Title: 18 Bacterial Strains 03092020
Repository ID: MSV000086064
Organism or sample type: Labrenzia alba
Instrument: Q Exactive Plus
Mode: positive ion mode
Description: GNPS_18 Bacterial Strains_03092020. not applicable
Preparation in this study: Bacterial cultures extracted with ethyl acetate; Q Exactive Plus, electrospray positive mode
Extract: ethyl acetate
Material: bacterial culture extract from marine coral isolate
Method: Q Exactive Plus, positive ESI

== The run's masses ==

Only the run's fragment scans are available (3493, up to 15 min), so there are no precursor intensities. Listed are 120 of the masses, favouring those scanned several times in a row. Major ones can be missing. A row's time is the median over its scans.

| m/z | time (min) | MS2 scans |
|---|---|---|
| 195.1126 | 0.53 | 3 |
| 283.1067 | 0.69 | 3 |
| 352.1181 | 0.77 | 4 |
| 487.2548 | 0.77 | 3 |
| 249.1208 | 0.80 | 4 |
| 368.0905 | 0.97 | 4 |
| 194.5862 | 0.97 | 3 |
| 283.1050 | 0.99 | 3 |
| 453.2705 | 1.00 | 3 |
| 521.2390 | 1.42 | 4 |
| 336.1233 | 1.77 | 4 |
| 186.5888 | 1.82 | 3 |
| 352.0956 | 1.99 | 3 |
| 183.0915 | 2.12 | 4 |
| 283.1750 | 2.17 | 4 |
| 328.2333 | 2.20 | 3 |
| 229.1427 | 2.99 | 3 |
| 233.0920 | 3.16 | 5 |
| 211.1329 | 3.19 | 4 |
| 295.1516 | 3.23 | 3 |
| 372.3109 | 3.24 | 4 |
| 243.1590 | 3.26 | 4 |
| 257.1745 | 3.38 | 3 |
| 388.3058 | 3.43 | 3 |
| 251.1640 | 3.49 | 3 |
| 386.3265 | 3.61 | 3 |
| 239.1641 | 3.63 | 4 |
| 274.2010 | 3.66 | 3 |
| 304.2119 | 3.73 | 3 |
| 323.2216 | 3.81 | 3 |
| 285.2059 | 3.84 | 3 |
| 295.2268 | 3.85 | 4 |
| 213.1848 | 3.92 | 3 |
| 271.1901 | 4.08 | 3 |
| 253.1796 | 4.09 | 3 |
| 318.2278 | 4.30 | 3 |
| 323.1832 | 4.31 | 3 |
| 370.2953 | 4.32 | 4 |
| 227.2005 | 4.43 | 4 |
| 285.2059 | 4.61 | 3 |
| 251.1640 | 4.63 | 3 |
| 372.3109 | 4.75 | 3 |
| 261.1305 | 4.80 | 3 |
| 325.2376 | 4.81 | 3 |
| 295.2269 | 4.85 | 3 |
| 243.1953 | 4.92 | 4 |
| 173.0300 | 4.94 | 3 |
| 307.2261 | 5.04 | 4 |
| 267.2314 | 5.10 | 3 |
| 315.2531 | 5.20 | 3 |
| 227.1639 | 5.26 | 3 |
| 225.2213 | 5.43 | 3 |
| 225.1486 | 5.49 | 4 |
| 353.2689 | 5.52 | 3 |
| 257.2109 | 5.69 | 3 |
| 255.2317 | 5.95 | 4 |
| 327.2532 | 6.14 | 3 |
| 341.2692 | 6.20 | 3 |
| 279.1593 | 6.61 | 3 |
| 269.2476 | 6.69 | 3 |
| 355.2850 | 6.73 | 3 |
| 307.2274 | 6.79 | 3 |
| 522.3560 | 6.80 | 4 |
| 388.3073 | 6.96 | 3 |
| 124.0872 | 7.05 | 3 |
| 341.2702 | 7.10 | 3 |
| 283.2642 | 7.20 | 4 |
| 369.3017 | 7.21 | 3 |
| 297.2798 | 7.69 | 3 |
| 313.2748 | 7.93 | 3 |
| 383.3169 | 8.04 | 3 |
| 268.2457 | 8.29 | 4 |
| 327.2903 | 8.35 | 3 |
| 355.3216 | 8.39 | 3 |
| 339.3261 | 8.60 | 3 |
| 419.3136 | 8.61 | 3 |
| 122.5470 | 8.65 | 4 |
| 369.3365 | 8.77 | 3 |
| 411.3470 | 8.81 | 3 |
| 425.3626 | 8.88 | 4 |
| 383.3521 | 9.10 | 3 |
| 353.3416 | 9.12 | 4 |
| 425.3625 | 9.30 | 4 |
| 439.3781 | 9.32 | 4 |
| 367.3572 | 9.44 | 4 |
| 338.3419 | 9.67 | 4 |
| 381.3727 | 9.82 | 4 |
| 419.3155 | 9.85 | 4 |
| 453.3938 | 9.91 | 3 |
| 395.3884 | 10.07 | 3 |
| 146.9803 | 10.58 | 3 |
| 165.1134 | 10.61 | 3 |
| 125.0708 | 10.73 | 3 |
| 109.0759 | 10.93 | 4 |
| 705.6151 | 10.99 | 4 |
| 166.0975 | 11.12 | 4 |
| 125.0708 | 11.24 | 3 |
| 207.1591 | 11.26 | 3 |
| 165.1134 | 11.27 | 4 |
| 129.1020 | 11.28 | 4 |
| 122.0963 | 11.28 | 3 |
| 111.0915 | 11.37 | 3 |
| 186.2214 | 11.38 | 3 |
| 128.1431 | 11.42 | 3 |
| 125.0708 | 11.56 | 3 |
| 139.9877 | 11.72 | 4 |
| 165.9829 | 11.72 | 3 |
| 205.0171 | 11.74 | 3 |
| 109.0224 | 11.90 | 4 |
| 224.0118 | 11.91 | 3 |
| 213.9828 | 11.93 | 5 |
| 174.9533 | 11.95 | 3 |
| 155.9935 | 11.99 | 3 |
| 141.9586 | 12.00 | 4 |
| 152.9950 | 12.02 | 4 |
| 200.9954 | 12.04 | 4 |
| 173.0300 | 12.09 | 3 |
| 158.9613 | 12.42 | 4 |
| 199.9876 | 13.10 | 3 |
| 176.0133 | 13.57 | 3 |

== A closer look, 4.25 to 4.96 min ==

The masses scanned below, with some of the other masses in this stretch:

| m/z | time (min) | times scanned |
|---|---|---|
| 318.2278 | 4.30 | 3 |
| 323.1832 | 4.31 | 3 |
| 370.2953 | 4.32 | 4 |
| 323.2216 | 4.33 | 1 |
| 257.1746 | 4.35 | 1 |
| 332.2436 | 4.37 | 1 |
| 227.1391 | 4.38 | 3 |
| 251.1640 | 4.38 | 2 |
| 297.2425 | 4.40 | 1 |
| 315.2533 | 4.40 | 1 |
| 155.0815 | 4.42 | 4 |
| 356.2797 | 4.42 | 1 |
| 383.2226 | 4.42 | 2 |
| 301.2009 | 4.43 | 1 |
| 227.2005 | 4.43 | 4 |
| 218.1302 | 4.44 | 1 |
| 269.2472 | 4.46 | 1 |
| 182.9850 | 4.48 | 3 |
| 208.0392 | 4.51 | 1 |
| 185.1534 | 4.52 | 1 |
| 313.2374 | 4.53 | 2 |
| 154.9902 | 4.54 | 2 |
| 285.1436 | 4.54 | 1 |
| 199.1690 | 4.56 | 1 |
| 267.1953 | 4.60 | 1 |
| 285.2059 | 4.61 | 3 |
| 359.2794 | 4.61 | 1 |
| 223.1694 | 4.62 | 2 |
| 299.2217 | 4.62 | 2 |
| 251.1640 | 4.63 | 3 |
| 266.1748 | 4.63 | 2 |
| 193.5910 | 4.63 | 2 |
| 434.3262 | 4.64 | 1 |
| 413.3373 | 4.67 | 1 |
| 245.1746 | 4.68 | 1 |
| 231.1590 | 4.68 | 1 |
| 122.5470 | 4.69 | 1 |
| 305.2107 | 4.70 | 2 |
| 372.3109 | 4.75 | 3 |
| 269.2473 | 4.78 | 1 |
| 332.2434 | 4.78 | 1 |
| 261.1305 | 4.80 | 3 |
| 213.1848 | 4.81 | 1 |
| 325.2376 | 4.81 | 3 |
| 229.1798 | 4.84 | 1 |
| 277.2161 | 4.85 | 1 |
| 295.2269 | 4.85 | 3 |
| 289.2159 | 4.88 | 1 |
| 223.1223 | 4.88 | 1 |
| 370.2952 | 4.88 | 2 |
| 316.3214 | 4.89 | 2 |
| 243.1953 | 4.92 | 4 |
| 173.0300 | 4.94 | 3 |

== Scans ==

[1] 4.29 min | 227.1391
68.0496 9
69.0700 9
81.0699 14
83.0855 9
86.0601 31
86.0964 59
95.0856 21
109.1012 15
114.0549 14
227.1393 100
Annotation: [M+H]+ of C11H18N2O3; a weak lead is cyclo(L-Leu-L-4-Hyp), CC(C)CC1NC(=O)C2CC(O)CN2C1=O or something close to it. Estimated probability 0.51.
Peak assignments: 68.0496 C4H6N+ | 69.0700 C5H9+ | 81.0699 C6H9+ | 83.0855 C6H11+ | 86.0601 C4H8NO+ | 86.0964 C5H12N+ | 95.0856 C7H11+ | 109.1012 C8H13+ | 114.0549 C5H8NO2+ | 227.1393 C11H19N2O3+ precursor
Structure candidates for C11H18N2O3 [M+H]+, most likely first: 0.11 cyclo(L-Leu-L-4-Hyp), CC(C)CC1NC(=O)C2CC(O)CN2C1=O | 0.06 CC(C)CC1NC(=O)C2C(O)CCN2C1=O | 0.05 CCC(C)C1NC(=O)C2CC(O)CN2C1=O | 0.05 CCC(C)C1NC(=O)C2C(O)CCN2C1=O | 0.73 none of these

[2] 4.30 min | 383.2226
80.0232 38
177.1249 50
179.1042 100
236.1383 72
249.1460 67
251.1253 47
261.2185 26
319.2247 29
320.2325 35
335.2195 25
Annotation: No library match. Formula: undetermined. Precursor loses CH4S to 335.2195.

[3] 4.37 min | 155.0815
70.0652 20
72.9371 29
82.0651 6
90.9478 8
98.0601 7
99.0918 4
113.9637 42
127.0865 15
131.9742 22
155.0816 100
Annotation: The ion is C7H11N2O2+.

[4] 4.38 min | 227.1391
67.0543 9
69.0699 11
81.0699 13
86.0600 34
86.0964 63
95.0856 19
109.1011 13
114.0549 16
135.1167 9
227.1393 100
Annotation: [M+H]+ of C11H18N2O3; a weak lead is cyclo(L-Leu-L-4-Hyp), CC(C)CC1NC(=O)C2CC(O)CN2C1=O or something close to it. Estimated probability 0.52. Likely class: Carboxylic acids and derivatives.
Peak assignments: 67.0543 C5H7+ | 69.0699 C5H9+ | 81.0699 C6H9+ | 86.0600 C4H8NO+ | 86.0964 C5H12N+ | 95.0856 C7H11+ | 109.1011 C8H13+ | 114.0549 C5H8NO2+ | 135.1167 C10H15+ (CH4N2O3 lost) | 227.1393 C11H19N2O3+ precursor
Structure candidates for C11H18N2O3 [M+H]+, most likely first: 0.11 cyclo(L-Leu-L-4-Hyp), CC(C)CC1NC(=O)C2CC(O)CN2C1=O | 0.06 CC(C)CC1NC(=O)C2C(O)CCN2C1=O | 0.05 CCC(C)C1NC(=O)C2CC(O)CN2C1=O | 0.05 CCC(C)C1NC(=O)C2C(O)CCN2C1=O | 0.73 none of these

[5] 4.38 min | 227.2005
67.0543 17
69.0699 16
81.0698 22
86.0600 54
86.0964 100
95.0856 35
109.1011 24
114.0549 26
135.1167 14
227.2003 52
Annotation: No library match. Formula: undetermined. By mass alone: 109.1011 C8H13+, 95.0856 C7H11+, 81.0698 C6H9+, 69.0699 C5H9+, 67.0543 C5H7+.

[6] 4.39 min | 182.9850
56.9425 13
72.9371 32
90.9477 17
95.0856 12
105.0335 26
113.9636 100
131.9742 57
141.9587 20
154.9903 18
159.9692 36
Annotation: Likely inorganic or metal-containing ion. This scan alone may not settle the call. Estimated probability 0.78.

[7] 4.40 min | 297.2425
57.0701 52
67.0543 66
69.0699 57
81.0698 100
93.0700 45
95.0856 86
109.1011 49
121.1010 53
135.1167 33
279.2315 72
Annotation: Tentatively the lipid FA 18:1;O2 (C18H34O4, [M+H-H2O]+). Estimated probability 0.54.
Peak assignments: 57.0701 C4H9+ | 67.0543 C5H7+ | 69.0699 C5H9+ | 81.0698 C6H9+ | 93.0700 C7H9+ | 95.0856 C7H11+ | 109.1011 C8H13+ | 135.1167 C10H15+ | 279.2315 C18H31O2+ (H2O lost)

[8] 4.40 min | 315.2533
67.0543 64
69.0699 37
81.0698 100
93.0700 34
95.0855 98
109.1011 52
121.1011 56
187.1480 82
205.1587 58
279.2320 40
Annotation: Tentatively the lipid FA 18:1;O2 (C18H34O4, [M+H]+). Estimated probability 0.53.
Peak assignments: 67.0543 C5H7+ | 69.0699 C5H9+ | 81.0698 C6H9+ | 93.0700 C7H9+ | 95.0855 C7H11+ | 109.1011 C8H13+ | 279.2320 C18H31O2+ (2 H2O lost)

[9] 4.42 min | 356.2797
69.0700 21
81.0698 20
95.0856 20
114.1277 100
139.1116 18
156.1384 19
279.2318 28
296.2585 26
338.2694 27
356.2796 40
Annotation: The ion is C20H38NO4+. Estimated probability 0.99.
Peak assignments: 69.0700 C5H9+ | 81.0698 C6H9+ | 95.0856 C7H11+ | 114.1277 C7H16N+ | 139.1116 C9H15O+ | 156.1384 C9H18NO+ | 279.2318 C18H31O2+ (C2H7NO2 lost) | 296.2585 C18H34NO2+ (C2H4O2 lost) | 338.2694 C20H36NO3+ (H2O lost) | 356.2796 C20H38NO4+ precursor

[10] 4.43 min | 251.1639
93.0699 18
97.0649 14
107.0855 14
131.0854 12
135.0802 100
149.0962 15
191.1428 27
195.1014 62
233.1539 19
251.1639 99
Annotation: The ion is C15H23O3+. Estimated probability 1.00.
Peak assignments: 93.0699 C7H9+ | 97.0649 C6H9O+ | 107.0855 C8H11+ | 131.0854 C10H11+ | 135.0802 C9H11O+ | 149.0962 C10H13O+ | 191.1428 C13H19O+ (C2H4O2 lost) | 195.1014 C11H15O3+ (C4H8 lost) | 233.1539 C15H21O2+ (H2O lost) | 251.1639 C15H23O3+ precursor

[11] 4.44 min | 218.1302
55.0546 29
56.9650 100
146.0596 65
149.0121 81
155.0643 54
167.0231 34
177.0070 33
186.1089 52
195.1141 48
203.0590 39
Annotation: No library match. Formula: undetermined. By mass alone: 55.0546 C4H7+.

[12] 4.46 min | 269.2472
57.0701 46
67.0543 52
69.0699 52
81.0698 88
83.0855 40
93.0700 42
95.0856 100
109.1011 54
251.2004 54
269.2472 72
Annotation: The ion is C17H33O2+. Estimated probability 1.00.
Peak assignments: 57.0701 C4H9+ | 67.0543 C5H7+ | 69.0699 C5H9+ | 81.0698 C6H9+ | 83.0855 C6H11+ | 93.0700 C7H9+ | 95.0856 C7H11+ | 109.1011 C8H13+ | 269.2472 C17H33O2+ precursor

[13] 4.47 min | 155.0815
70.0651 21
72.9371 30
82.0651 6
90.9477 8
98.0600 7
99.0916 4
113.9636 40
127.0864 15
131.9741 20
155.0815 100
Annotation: The ion is C7H11N2O2+.

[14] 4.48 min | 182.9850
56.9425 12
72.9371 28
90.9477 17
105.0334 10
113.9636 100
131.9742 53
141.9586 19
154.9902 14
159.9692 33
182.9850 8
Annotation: Likely inorganic or metal-containing ion. This scan alone may not settle the call. Estimated probability 0.78.

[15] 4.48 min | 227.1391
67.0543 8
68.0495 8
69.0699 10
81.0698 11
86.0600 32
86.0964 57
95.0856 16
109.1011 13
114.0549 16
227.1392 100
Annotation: [M+H]+ of C11H18N2O3; a weak lead is cyclo(L-Leu-L-4-Hyp), CC(C)CC1NC(=O)C2CC(O)CN2C1=O or something close to it. Estimated probability 0.52. Likely class: Carboxylic acids and derivatives.
Peak assignments: 67.0543 C5H7+ | 68.0495 C4H6N+ | 69.0699 C5H9+ | 81.0698 C6H9+ | 86.0600 C4H8NO+ | 86.0964 C5H12N+ | 95.0856 C7H11+ | 109.1011 C8H13+ | 114.0549 C5H8NO2+ | 227.1392 C11H19N2O3+ precursor
Structure candidates for C11H18N2O3 [M+H]+, most likely first: 0.11 cyclo(L-Leu-L-4-Hyp), CC(C)CC1NC(=O)C2CC(O)CN2C1=O | 0.06 CC(C)CC1NC(=O)C2C(O)CCN2C1=O | 0.05 CCC(C)C1NC(=O)C2CC(O)CN2C1=O | 0.05 CCC(C)C1NC(=O)C2C(O)CCN2C1=O | 0.73 none of these

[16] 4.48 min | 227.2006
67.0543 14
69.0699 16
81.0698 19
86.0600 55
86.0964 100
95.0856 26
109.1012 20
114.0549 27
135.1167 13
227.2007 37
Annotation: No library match. Formula: undetermined. By mass alone: 109.1012 C8H13+, 95.0856 C7H11+, 81.0698 C6H9+, 69.0699 C5H9+, 67.0543 C5H7+.

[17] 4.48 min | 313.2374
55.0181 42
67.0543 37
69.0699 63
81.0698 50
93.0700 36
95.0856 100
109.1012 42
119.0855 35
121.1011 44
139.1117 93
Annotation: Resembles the [M+H]+ spectrum of FA 18:2;O (m/z 297.2424); the precursor differs by +O. Formula C18H32O4, [M+H]+. Likely change: an extra oxygen (hydroxylated or oxidized form). The formula is firmer than the structure.
Peak assignments: 55.0181 C3H3O+ | 67.0543 C5H7+ | 69.0699 C5H9+ | 81.0698 C6H9+ | 93.0700 C7H9+ | 95.0856 C7H11+ | 109.1012 C8H13+ | 119.0855 C9H11+ | 139.1117 C9H15O+

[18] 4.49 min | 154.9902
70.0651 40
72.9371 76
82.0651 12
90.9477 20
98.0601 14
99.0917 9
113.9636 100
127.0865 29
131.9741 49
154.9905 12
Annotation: Probably not a sample metabolite as such: iron adduct ion, FeC4H7N2O+. Estimated probability 0.95.

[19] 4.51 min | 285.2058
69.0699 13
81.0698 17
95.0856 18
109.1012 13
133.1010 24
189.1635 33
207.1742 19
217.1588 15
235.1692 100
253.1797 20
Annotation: Likely formula C16H28O4 ([M+H]+, ion C16H29O4+). Estimated probability 0.88.
Peak assignments: 69.0699 C5H9+ | 81.0698 C6H9+ | 95.0856 C7H11+ | 109.1012 C8H13+ | 133.1010 C10H13+ | 189.1635 C14H21+ | 207.1742 C14H23O+ (C2H6O3 lost) | 217.1588 C15H21O+ | 235.1692 C15H23O2+ | 253.1797 C15H25O3+ (CH4O lost)

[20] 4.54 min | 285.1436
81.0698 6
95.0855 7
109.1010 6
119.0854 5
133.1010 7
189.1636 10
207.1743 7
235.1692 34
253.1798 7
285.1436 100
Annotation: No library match. Formula: undetermined. By mass alone: 133.1010 C10H13+, 119.0854 C9H11+, 109.1010 C8H13+, 95.0855 C7H11+, 81.0698 C6H9+.

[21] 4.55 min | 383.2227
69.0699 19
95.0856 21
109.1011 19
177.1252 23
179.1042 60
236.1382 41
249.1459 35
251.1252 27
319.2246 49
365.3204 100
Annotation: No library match. Formula: undetermined. By mass alone: 109.1011 C8H13+, 95.0856 C7H11+, 69.0699 C5H9+.

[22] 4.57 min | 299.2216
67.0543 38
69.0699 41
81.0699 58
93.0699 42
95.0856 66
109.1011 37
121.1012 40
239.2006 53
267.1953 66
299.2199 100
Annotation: The ion is C17H31O4+. Estimated probability 1.00.
Peak assignments: 67.0543 C5H7+ | 69.0699 C5H9+ | 81.0699 C6H9+ | 93.0699 C7H9+ | 95.0856 C7H11+ | 109.1011 C8H13+ | 239.2006 C15H27O2+ (C2H4O2 lost) | 267.1953 C16H27O3+ (CH4O lost) | 299.2199 C17H31O4+ precursor

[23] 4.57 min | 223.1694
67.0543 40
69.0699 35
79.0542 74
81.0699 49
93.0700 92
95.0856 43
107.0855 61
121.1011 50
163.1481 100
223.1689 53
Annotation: The ion is C14H23O2+. Estimated probability 1.00.
Peak assignments: 67.0543 C5H7+ | 69.0699 C5H9+ | 79.0542 C6H7+ | 81.0699 C6H9+ | 93.0700 C7H9+ | 95.0856 C7H11+ | 107.0855 C8H11+ | 163.1481 C12H19+ (C2H4O2 lost) | 223.1689 C14H23O2+ precursor

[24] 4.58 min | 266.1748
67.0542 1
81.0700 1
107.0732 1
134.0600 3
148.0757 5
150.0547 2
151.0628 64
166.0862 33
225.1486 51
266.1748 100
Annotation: The ion is C15H24NO3+. Estimated probability 1.00. Likely class: Benzene and substituted derivatives.
Peak assignments: 134.0600 C8H8NO+ | 148.0757 C9H10NO+ | 151.0628 C8H9NO2+• | 166.0862 C9H12NO2+ | 225.1486 C13H21O3+ (C2H3N lost) | 266.1748 C15H24NO3+ precursor

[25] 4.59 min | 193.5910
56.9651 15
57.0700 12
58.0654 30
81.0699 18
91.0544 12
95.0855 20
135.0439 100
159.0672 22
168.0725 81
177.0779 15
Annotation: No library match. Formula: undetermined.

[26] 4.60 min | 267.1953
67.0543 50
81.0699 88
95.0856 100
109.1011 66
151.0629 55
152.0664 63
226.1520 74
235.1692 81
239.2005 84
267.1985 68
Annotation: Elutes with scan 19, and the two masses fit one molecule, C16H28O4, as [M+H]+ there and [M+H-H2O]+ here. The ion is then C16H27O3+.
Peak assignments: 67.0543 C5H7+ | 81.0699 C6H9+ | 95.0856 C7H11+ | 109.1011 C8H13+ | 235.1692 C15H23O2+ (CH4O lost) | 239.2005 C15H27O2+ (CO lost) | 267.1985 C16H27O3+ precursor

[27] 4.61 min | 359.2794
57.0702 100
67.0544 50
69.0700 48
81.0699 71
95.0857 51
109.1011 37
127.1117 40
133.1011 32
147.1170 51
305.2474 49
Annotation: Likely formula C20H38O5 ([M+H]+, ion C20H39O5+). Estimated probability 0.77.
Peak assignments: 57.0702 C4H9+ | 67.0544 C5H7+ | 69.0700 C5H9+ | 81.0699 C6H9+ | 95.0857 C7H11+ | 109.1011 C8H13+ | 127.1117 C8H15O+ | 133.1011 C10H13+ | 147.1170 C11H15+ | 305.2474 C20H33O2+ (3 H2O lost)

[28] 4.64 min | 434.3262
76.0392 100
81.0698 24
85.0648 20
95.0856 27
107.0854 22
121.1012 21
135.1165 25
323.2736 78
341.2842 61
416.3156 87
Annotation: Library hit: Glycolithocholic acid; C26H43NO4; [M+H]+; CC(CCC(=O)NCC(=O)O)C1CCC2C3CCC4CC(O)CCC4(C)C3CCC12C. (Steroids and steroid derivatives).
Peak assignments: 76.0392 C2H6NO2+ | 81.0698 C6H9+ | 85.0648 C5H9O+ | 95.0856 C7H11+ | 107.0854 C8H11+ | 135.1165 C10H15+ | 323.2736 C24H35+ | 341.2842 C24H37O+ (C2H7NO3 lost) | 416.3156 C26H42NO3+ (H2O lost)

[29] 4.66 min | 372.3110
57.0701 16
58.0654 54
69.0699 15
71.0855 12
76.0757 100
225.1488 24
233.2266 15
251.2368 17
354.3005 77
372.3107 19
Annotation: The ion is C21H42NO4+. Estimated probability 1.00. Likely class: Fatty Acyls.
Peak assignments: 57.0701 C4H9+ | 58.0654 C3H8N+ | 69.0699 C5H9+ | 71.0855 C5H11+ | 76.0757 C3H10NO+ | 251.2368 C17H31O+ | 354.3005 C21H40NO3+ (H2O lost) | 372.3107 C21H42NO4+ precursor

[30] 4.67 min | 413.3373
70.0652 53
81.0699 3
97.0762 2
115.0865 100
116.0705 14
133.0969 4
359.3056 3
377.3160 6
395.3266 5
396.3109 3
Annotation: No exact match. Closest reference: FA 16:1 amide of ornithine ([M+H]+ 369.3112), shifted by +44.0262 (+C2H4O). That gives C23H44N2O4 ([M+H]+).
Peak assignments: 70.0652 C4H8N+ | 81.0699 C6H9+ | 97.0762 C5H9N2+ | 115.0865 C5H11N2O+ | 116.0705 C5H10NO2+ | 133.0969 C5H13N2O2+ | 377.3160 C23H41N2O2+ (2 H2O lost) | 395.3266 C23H43N2O3+ (H2O lost) | 396.3109 C23H42NO4+ (NH3 lost)

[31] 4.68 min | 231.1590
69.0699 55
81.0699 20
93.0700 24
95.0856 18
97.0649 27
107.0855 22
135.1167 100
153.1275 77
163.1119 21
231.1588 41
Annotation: The ion is C12H23O4+. Estimated probability 1.00.
Peak assignments: 69.0699 C5H9+ | 81.0699 C6H9+ | 93.0700 C7H9+ | 95.0856 C7H11+ | 97.0649 C6H9O+ | 107.0855 C8H11+ | 135.1167 C10H15+ | 153.1275 C10H17O+ (C2H6O3 lost) | 163.1119 C11H15O+ | 231.1588 C12H23O4+ precursor

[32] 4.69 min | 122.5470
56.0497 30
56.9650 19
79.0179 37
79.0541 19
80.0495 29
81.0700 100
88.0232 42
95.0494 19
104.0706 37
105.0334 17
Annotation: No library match. Formula: undetermined.

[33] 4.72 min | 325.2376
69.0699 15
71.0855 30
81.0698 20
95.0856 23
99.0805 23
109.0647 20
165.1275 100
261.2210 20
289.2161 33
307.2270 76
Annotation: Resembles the [M+H]+ spectrum of FA 18:2;O (m/z 297.2424); the precursor differs by +CO. So [M+H]+ of C19H32O4. The formula is firmer than the structure.
Peak assignments: 69.0699 C5H9+ | 71.0855 C5H11+ | 81.0698 C6H9+ | 95.0856 C7H11+ | 99.0805 C6H11O+ | 109.0647 C7H9O+ | 165.1275 C11H17O+ | 261.2210 C18H29O+ (CH2O2 + H2O lost) | 289.2161 C19H29O2+ (2 H2O lost) | 307.2270 C19H31O3+ (H2O lost)

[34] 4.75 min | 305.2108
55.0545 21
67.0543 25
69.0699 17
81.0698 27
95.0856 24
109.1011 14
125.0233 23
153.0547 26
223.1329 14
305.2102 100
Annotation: The ion is C19H29O3+. Estimated probability 0.99.
Peak assignments: 55.0545 C4H7+ | 67.0543 C5H7+ | 69.0699 C5H9+ | 81.0698 C6H9+ | 95.0856 C7H11+ | 109.1011 C8H13+ | 125.0233 C6H5O3+ | 153.0547 C8H9O3+ | 223.1329 C13H19O3+ (C6H10 lost) | 305.2102 C19H29O3+ precursor

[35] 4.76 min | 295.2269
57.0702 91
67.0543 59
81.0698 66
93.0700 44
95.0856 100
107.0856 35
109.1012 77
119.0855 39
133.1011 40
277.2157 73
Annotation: The ion is C18H31O3+. Estimated probability 1.00.
Peak assignments: 57.0702 C4H9+ | 67.0543 C5H7+ | 81.0698 C6H9+ | 93.0700 C7H9+ | 95.0856 C7H11+ | 107.0856 C8H11+ | 109.1012 C8H13+ | 119.0855 C9H11+ | 133.1011 C10H13+ | 277.2157 C18H29O2+ (H2O lost)

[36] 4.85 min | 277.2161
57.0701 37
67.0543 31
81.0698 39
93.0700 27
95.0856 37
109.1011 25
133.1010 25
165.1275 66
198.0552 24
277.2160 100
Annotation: The ion is C18H29O2+. Estimated probability 1.00.
Peak assignments: 57.0701 C4H9+ | 67.0543 C5H7+ | 81.0698 C6H9+ | 93.0700 C7H9+ | 95.0856 C7H11+ | 109.1011 C8H13+ | 133.1010 C10H13+ | 165.1275 C11H17O+ | 277.2160 C18H29O2+ precursor

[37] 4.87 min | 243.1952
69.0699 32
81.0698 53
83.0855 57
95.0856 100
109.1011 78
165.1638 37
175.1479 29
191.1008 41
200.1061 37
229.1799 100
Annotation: Likely formula C14H26O3 ([M+H]+, ion C14H27O3+). Estimated probability 0.96.
Peak assignments: 69.0699 C5H9+ | 81.0698 C6H9+ | 83.0855 C6H11+ | 95.0856 C7H11+ | 109.1011 C8H13+ | 165.1638 C12H21+ (C2H6O3 lost) | 175.1479 C13H19+ | 229.1799 C13H25O3+ (CH2 lost)
Structure candidates for C14H26O3 [M+H]+, most likely first: 0.13 methyl 11-oxotridecanoate, CCC(=O)CCCCCCCCCC(=O)OC | 0.87 none of these

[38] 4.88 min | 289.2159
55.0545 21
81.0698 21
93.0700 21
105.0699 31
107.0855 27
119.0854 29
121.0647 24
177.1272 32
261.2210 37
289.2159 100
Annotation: Comes out with scan 33, and together they fit one molecule, C19H32O4, as [M+H]+ there and [M+H-2H2O]+ here. The ion is then C19H29O2+.
Peak assignments: 55.0545 C4H7+ | 81.0698 C6H9+ | 93.0700 C7H9+ | 105.0699 C8H9+ | 107.0855 C8H11+ | 119.0854 C9H11+ | 121.0647 C8H9O+ | 177.1272 C12H17O+ | 261.2210 C18H29O+ (CO lost) | 289.2159 C19H29O2+ precursor

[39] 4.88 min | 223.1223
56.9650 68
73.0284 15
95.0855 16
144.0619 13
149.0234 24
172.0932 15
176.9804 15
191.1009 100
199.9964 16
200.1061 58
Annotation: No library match. Formula: undetermined. By mass alone: 95.0855 C7H11+, 73.0284 C3H5O2+.

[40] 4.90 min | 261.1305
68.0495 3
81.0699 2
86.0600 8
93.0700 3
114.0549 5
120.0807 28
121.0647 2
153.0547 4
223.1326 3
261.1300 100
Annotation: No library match. Formula: undetermined. By mass alone: 121.0647 C8H9O+, 120.0807 C8H10N+, 114.0549 C5H8NO2+, 93.0700 C7H9+, 86.0600 C4H8NO+, 81.0699 C6H9+, 68.0495 C4H6N+. Possible markers: 120.0807 (phenylalanine immonium).

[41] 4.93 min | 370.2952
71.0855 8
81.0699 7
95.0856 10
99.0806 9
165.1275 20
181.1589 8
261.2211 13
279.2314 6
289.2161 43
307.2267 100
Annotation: The ion is C21H40NO4+. Estimated probability 0.99.
Peak assignments: 71.0855 C5H11+ | 81.0699 C6H9+ | 95.0856 C7H11+ | 99.0806 C6H11O+ | 165.1275 C11H17O+ | 181.1589 C12H21O+ | 261.2211 C18H29O+ | 279.2314 C18H31O2+ (C3H9NO2 lost) | 289.2161 C19H29O2+ | 307.2267 C19H31O3+

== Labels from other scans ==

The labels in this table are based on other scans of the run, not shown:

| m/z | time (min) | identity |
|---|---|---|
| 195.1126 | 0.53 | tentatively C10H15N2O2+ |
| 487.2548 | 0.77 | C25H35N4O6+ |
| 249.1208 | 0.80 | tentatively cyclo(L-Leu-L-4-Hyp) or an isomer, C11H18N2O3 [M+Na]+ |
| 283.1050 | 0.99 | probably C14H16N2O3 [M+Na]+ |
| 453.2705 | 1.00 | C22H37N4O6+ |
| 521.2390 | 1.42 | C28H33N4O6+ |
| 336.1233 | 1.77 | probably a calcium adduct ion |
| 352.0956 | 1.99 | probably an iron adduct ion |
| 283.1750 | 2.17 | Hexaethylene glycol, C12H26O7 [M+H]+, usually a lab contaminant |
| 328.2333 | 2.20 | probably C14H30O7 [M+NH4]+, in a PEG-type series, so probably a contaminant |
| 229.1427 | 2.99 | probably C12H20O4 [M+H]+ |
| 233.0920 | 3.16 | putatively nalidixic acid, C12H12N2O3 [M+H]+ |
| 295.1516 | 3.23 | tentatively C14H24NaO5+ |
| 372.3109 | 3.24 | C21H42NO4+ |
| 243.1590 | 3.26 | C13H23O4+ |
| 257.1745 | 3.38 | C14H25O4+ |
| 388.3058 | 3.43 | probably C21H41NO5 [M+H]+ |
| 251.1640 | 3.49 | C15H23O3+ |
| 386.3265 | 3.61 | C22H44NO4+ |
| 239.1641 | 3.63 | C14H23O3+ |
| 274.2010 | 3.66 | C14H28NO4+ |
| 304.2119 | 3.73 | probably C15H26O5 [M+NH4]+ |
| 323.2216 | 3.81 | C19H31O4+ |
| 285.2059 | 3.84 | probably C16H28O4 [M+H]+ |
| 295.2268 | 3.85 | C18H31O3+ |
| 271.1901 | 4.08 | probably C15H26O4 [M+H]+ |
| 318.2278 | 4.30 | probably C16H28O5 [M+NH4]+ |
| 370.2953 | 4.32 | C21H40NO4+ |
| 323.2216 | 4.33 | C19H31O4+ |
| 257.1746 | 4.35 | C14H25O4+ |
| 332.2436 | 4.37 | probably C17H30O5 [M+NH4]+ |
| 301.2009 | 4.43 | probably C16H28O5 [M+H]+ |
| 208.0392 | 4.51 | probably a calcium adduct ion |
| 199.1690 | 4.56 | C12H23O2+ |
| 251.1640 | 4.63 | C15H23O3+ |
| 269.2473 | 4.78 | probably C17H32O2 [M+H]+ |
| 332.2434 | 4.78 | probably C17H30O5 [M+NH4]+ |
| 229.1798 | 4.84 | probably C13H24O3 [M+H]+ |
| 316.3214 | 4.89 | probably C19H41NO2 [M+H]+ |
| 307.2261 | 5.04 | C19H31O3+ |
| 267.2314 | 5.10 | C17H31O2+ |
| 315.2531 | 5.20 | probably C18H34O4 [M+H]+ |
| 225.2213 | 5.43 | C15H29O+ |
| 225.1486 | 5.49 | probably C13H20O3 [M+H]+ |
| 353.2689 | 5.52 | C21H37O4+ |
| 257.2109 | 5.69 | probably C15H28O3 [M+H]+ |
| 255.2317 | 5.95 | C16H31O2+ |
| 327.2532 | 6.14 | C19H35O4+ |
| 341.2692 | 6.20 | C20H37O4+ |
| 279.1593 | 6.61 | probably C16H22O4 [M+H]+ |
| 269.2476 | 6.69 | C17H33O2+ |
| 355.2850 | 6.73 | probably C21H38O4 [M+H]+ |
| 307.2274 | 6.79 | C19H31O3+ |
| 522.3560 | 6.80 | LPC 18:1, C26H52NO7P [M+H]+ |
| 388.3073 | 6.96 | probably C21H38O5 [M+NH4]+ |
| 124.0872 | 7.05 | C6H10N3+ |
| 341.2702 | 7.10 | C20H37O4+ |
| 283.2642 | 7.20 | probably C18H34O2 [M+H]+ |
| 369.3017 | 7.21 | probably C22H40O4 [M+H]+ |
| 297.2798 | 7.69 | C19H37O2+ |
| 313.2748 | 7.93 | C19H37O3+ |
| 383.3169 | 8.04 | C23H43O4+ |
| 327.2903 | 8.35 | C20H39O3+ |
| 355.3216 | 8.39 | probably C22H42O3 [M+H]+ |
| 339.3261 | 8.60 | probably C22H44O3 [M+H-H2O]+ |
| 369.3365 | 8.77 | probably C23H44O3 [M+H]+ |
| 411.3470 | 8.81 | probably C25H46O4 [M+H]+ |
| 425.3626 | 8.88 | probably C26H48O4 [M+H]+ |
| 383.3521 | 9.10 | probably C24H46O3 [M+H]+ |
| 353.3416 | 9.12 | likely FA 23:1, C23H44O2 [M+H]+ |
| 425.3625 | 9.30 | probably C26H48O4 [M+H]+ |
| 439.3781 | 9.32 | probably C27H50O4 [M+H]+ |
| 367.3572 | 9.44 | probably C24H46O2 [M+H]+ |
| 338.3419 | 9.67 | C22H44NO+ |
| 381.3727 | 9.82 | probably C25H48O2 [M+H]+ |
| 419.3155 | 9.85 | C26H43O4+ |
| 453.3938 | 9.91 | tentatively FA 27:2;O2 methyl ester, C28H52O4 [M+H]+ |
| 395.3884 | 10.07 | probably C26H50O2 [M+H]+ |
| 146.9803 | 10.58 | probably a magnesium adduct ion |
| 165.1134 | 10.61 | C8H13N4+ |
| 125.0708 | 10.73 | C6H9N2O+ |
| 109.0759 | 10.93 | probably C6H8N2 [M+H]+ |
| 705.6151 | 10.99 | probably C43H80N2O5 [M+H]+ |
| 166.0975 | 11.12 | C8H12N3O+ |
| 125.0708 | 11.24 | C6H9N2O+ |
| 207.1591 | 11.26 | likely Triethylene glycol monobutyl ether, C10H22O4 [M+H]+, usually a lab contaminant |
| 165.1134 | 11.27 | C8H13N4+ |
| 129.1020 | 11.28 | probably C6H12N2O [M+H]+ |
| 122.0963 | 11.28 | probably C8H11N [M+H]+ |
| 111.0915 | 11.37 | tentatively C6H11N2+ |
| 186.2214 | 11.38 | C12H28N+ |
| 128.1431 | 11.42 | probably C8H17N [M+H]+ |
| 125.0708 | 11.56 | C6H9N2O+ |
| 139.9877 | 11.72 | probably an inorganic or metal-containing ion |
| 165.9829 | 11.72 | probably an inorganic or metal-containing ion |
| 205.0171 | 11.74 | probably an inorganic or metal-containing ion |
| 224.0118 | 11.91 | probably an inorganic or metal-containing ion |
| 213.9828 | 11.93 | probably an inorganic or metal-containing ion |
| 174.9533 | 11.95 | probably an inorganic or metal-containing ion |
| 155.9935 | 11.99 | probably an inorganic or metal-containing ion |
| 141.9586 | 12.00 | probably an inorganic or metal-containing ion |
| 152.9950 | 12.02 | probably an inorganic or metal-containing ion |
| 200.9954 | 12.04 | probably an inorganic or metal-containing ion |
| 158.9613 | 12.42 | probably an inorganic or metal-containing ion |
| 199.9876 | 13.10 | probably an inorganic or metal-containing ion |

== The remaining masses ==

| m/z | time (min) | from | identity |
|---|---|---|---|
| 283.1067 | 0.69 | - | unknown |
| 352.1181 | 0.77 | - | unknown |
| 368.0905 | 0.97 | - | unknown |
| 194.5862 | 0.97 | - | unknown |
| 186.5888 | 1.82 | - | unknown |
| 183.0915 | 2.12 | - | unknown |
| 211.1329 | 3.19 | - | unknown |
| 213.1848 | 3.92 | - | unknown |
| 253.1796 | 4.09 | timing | probably [M+H-H2O]+ of the molecule that gives 271.1901 (C15H26O4) |
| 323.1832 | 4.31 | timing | probably [M+Na]+ of the molecule that gives 318.2278 (C16H28O5) |
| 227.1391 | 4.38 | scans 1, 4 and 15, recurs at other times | tentatively cyclo(L-Leu-L-4-Hyp) or an isomer, C11H18N2O3 [M+H]+ (perhaps background, or a peak's tail) |
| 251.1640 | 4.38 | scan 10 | C15H23O3+ |
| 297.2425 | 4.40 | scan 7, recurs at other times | tentatively FA 18:1;O2, C18H34O4 [M+H-H2O]+ (perhaps background, or a peak's tail) |
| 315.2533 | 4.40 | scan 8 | tentatively FA 18:1;O2, C18H34O4 [M+H]+ |
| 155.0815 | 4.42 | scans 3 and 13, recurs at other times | probably C7H11N2O2+ (perhaps background, or a peak's tail) |
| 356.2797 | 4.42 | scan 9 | C20H38NO4+ |
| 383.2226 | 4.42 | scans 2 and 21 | unknown |
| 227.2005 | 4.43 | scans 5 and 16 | unknown |
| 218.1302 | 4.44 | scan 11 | unknown |
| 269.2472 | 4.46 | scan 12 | C17H33O2+ |
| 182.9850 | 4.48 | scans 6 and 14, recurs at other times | probably an inorganic or metal-containing ion (perhaps background, or a peak's tail) |
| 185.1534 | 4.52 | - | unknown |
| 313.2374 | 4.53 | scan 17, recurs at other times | probably C18H32O4 [M+H]+ (perhaps background, or a peak's tail) |
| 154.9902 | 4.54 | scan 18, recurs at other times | probably an iron adduct ion (perhaps background, or a peak's tail) |
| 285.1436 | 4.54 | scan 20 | unknown |
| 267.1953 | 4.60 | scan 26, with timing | probably [M+H-H2O]+ of the molecule that gives 285.2059 (C16H28O4) |
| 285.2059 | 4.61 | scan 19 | probably C16H28O4 [M+H]+ |
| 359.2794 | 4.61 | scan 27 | probably C20H38O5 [M+H]+ |
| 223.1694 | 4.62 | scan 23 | C14H23O2+ |
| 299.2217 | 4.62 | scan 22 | C17H31O4+ |
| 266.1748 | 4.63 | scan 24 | C15H24NO3+ |
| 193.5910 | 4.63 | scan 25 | unknown |
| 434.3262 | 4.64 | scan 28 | putatively Glycolithocholic acid, C26H43NO4 [M+H]+ |
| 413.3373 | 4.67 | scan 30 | probably C23H44N2O4 [M+H]+ |
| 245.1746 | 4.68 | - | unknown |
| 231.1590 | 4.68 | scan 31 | C12H23O4+ |
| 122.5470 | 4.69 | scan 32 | unknown |
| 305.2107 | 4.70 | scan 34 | C19H29O3+ |
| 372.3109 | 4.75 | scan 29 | C21H42NO4+ |
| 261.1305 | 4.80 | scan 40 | unknown |
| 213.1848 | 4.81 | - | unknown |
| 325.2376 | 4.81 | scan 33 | probably C19H32O4 [M+H]+ |
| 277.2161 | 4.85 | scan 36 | C18H29O2+ |
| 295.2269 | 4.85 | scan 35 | C18H31O3+ |
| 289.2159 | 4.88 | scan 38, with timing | probably [M+H-2H2O]+ of the molecule that gives 325.2376 (C19H32O4) |
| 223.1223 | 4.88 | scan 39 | unknown |
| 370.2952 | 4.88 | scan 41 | C21H40NO4+ |
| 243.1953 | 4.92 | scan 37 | probably C14H26O3 [M+H]+ |
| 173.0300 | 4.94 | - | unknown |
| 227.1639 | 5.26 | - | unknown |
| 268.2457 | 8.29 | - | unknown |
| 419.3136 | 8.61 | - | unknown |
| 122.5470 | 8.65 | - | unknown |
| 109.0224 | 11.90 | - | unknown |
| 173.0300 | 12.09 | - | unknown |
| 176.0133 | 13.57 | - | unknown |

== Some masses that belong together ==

- At 4.08 min, 2 masses probably come from one molecule, C15H26O4: 271.1901 [M+H]+ and 253.1796 [M+H-H2O]+.
- At 4.30 min, 2 masses probably come from one molecule, C16H28O5: 318.2278 [M+NH4]+ and 323.1832 [M+Na]+.
- At 4.61 min, 2 masses probably come from one molecule, C16H28O4: 285.2059 [M+H]+ and 267.1953 [M+H-H2O]+.
- At 4.81 min, 2 masses probably come from one molecule, C19H32O4: 325.2376 [M+H]+ and 289.2159 [M+H-2H2O]+.